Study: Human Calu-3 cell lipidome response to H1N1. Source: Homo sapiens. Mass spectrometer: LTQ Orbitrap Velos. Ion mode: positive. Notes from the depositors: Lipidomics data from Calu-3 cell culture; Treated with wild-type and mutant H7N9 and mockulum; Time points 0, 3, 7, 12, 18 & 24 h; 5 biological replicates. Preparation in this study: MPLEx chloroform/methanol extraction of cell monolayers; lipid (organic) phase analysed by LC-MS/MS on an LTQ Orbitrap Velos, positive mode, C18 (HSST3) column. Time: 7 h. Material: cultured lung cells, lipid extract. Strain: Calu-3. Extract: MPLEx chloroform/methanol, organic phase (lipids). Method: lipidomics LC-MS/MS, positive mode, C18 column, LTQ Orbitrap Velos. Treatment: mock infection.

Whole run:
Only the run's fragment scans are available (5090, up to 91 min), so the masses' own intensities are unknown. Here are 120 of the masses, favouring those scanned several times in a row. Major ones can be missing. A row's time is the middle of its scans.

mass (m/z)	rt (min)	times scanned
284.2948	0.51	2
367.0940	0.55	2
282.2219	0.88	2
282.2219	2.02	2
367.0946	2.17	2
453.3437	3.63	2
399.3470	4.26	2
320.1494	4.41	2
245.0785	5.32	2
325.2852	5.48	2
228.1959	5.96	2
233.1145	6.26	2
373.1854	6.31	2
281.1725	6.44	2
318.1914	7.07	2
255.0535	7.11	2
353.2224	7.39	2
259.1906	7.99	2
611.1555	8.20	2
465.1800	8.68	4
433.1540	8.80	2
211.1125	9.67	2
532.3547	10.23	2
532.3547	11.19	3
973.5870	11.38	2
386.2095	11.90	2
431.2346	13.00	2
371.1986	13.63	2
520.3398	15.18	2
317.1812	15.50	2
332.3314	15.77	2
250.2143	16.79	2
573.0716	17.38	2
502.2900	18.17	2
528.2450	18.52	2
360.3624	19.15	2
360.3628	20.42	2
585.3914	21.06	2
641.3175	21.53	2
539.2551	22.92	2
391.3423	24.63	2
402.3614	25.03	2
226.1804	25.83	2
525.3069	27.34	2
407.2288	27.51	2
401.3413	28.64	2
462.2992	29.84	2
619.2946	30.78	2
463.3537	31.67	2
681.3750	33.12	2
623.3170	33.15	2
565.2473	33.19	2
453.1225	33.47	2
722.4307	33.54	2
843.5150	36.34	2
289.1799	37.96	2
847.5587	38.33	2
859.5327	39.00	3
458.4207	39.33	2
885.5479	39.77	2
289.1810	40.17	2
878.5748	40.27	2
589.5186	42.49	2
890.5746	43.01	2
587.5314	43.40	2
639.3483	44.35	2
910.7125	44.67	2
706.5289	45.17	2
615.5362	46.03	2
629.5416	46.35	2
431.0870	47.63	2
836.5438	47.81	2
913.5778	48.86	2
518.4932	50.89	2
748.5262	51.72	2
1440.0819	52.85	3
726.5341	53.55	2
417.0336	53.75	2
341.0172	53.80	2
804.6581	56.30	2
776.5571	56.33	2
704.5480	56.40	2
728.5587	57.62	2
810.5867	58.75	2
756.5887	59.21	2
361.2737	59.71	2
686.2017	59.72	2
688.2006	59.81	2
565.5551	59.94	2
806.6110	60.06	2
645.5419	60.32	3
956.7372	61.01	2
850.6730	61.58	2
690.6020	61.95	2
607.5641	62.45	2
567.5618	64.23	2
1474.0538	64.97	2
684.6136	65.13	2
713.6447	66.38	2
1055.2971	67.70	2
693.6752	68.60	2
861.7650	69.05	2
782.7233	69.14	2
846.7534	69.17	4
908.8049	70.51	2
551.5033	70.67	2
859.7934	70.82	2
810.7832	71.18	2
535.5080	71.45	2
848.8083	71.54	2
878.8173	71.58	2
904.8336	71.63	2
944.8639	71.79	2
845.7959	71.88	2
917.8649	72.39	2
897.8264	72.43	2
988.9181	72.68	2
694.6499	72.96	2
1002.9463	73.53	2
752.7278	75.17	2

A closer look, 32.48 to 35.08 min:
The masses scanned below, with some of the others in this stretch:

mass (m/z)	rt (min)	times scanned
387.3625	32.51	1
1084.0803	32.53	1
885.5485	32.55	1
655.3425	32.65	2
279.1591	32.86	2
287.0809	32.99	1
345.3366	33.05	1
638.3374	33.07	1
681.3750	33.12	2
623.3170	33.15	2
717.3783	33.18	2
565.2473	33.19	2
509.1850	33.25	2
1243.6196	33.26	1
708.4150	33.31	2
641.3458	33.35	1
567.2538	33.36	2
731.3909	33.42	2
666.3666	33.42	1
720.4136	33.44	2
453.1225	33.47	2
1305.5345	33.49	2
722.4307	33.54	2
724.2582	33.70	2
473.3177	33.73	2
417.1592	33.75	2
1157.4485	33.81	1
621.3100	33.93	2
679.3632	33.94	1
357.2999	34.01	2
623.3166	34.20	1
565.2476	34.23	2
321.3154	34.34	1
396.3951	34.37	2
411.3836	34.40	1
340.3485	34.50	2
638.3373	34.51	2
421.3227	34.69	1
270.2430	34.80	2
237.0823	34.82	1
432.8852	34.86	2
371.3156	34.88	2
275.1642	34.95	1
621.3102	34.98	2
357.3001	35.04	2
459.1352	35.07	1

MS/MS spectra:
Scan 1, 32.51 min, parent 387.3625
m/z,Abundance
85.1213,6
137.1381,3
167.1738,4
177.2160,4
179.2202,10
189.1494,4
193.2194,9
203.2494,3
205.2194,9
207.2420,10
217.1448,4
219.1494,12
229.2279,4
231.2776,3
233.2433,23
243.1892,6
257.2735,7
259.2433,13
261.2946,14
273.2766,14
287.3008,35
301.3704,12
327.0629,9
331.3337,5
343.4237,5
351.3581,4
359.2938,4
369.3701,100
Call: Composition C27H47O+; not identified further. A better scan would help confirm this. Much of the strong signal is not assigned to this ion.

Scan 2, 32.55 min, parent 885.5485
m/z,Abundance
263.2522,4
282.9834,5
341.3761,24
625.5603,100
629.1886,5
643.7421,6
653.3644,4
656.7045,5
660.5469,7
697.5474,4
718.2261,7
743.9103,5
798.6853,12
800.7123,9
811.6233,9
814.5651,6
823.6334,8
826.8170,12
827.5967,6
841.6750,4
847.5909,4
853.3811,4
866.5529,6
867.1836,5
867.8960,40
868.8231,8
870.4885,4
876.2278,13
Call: Composition C47H82O13P+; not identified further. A better scan would help confirm this.

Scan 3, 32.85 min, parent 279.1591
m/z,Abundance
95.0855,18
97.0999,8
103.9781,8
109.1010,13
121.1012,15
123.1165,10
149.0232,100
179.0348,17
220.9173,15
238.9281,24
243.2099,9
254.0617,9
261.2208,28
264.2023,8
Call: Fragment formulas: 179.0348 C9H7O4+, 149.0232 C8H5O3+, 95.0855 C7H11+. Ion C16H23O4+, likely [M+H]+ of C16H22O4; structure open. Class: Benzene and substituted derivatives.

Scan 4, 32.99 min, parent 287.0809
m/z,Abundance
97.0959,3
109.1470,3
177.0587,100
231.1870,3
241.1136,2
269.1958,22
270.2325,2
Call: Tentative formulas, best first: C9H21O6P2+ 0.16. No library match.

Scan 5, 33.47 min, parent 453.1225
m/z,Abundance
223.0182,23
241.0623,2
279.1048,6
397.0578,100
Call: Tentative formulas, best first: C22H21N4O5S+ 0.29; C21H27O7P2+ 0.13. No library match.

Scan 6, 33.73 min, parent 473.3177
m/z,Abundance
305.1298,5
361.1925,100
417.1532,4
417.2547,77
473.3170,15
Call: Mass differences fit C4H8 to 417.2547. Assigned ions: 417.2547 C25H38O3P+, 361.1925 C21H30O3P+. Ion C29H46O3P+, likely [M+H]+ of C29H45O3P; structure open. Class: Benzene and substituted derivatives.

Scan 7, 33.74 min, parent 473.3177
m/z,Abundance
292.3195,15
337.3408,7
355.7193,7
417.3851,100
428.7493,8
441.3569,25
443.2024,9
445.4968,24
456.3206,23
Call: Tentative composition C29H46O3P+. A better scan would help confirm this.

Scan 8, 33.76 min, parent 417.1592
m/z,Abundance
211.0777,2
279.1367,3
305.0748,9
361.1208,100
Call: Tentative composition C19H31O6P2+. A better scan would help confirm this. Much of the strong signal is not assigned to this ion.

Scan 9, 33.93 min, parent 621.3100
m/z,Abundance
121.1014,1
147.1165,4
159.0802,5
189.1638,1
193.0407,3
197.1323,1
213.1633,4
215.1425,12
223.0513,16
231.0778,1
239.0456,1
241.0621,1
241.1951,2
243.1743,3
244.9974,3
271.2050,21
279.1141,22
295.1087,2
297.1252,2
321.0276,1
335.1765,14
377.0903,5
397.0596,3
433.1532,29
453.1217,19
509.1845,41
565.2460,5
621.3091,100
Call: Ion C33H51O7P2+, likely [M+H]+ of C33H50O7P2; structure open. Class: Benzene and substituted derivatives.

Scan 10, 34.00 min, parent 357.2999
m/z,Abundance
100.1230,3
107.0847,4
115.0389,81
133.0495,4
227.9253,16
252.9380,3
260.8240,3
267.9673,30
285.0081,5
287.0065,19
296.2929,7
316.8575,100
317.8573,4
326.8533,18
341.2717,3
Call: Tentative composition C21H41O4+. Much of the strong signal is not assigned to this ion.

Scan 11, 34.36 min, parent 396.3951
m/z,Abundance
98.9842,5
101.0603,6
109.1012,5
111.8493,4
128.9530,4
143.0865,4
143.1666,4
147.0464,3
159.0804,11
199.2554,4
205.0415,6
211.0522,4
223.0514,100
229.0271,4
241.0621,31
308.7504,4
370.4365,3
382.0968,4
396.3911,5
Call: By mass alone: 109.1012 C8H13+, 101.0603 C5H9O2+. No formula scored well. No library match.

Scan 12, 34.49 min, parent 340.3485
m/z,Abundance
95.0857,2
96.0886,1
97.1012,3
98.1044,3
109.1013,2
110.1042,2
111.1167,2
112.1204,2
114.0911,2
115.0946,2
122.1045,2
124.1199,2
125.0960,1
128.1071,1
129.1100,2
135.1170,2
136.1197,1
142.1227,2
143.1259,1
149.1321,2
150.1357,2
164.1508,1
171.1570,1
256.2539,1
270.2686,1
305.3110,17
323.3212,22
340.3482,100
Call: Mass differences fit NH3 to 323.3212, H2O + NH3 to 305.3110. By mass alone: 135.1170 C10H15+, 111.1167 C8H15+, 109.1013 C8H13+, 97.1012 C7H13+, 95.0857 C7H11+. No formula scored well. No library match.

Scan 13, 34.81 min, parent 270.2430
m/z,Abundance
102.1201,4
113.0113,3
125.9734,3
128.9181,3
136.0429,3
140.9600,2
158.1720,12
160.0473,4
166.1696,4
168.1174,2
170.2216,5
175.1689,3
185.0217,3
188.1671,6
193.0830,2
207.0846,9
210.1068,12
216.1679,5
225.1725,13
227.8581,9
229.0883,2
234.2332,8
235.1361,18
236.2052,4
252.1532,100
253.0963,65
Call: Tentative composition C16H32NO2+.

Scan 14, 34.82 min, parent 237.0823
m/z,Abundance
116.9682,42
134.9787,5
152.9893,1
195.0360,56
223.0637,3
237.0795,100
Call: Reads as inorganic or metal-containing ion.

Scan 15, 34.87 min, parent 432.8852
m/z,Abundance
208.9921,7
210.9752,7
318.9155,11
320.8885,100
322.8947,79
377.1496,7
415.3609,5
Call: Reads as inorganic or metal-containing ion. A better scan would help confirm this.

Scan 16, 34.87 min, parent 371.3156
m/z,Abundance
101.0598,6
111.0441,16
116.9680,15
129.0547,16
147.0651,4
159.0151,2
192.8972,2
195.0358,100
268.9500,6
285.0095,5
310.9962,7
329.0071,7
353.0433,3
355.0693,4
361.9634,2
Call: Peaks explained: 129.0547 C6H9O3+, 111.0441 C6H7O2+, 101.0598 C5H9O2+. Composition C22H43O4+; not identified further. Much of the strong signal is not assigned to this ion.

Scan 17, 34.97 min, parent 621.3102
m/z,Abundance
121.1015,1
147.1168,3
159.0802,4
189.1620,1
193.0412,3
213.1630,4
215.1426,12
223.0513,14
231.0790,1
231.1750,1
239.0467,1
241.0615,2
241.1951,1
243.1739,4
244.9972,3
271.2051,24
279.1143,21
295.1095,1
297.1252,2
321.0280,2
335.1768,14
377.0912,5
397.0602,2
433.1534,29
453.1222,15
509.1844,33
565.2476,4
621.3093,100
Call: Peaks explained: 509.1844 C25H35O7P2+, 453.1222 C21H27O7P2+, 433.1534 C19H31O7P2+, 335.1768 C19H28O3P+, 279.1143 C15H20O3P+, 271.2051 C19H27O+. Ion C33H51O7P2+, likely [M+H]+ of C33H50O7P2; structure open. Class: Benzene and substituted derivatives.

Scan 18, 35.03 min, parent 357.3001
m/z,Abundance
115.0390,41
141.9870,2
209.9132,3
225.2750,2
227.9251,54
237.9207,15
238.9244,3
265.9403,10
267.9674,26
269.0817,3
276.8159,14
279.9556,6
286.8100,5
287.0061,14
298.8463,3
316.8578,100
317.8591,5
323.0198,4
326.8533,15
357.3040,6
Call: Tentative composition C21H41O4+. Much of the strong signal is not assigned to this ion.

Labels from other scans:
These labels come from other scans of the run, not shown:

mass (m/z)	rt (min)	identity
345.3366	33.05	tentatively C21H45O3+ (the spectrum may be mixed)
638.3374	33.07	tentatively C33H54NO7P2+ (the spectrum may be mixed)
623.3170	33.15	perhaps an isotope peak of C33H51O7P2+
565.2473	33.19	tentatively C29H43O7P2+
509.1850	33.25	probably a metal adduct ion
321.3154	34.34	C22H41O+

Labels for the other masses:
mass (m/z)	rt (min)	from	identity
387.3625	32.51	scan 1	probably C27H47O+ (the spectrum may be mixed)
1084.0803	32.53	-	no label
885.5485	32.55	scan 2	probably C47H82O13P+
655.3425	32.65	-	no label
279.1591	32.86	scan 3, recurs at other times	probably C16H22O4 [M+H]+ (perhaps background, or a peak's tail)
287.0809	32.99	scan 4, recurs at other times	no label (perhaps background, or a peak's tail)
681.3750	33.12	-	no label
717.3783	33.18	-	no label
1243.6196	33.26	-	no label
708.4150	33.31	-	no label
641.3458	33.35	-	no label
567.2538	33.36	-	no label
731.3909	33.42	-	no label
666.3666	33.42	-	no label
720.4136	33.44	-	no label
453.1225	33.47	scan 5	no label
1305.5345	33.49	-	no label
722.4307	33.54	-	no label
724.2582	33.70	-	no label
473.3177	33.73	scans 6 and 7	probably C29H45O3P [M+H]+
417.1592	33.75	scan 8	tentatively C19H31O6P2+ (the spectrum may be mixed)
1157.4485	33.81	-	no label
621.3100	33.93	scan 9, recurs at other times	probably C33H50O7P2 [M+H]+ (perhaps background, or a peak's tail)
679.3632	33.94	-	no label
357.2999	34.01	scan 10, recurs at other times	tentatively C21H41O4+ (the spectrum may be mixed) (perhaps background, or a peak's tail)
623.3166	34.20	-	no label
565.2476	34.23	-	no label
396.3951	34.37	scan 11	no label
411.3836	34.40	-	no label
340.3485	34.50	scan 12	no label
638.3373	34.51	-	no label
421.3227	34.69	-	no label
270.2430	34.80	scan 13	tentatively C16H32NO2+
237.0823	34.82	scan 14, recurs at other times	probably an inorganic or metal-containing ion (perhaps background, or a peak's tail)
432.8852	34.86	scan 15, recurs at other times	probably an inorganic or metal-containing ion (perhaps background, or a peak's tail)
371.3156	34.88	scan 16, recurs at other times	probably C22H43O4+ (the spectrum may be mixed) (perhaps background, or a peak's tail)
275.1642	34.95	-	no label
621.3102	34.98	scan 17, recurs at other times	probably C33H50O7P2 [M+H]+ (perhaps background, or a peak's tail)
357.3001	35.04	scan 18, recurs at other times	tentatively C21H41O4+ (the spectrum may be mixed) (perhaps background, or a peak's tail)
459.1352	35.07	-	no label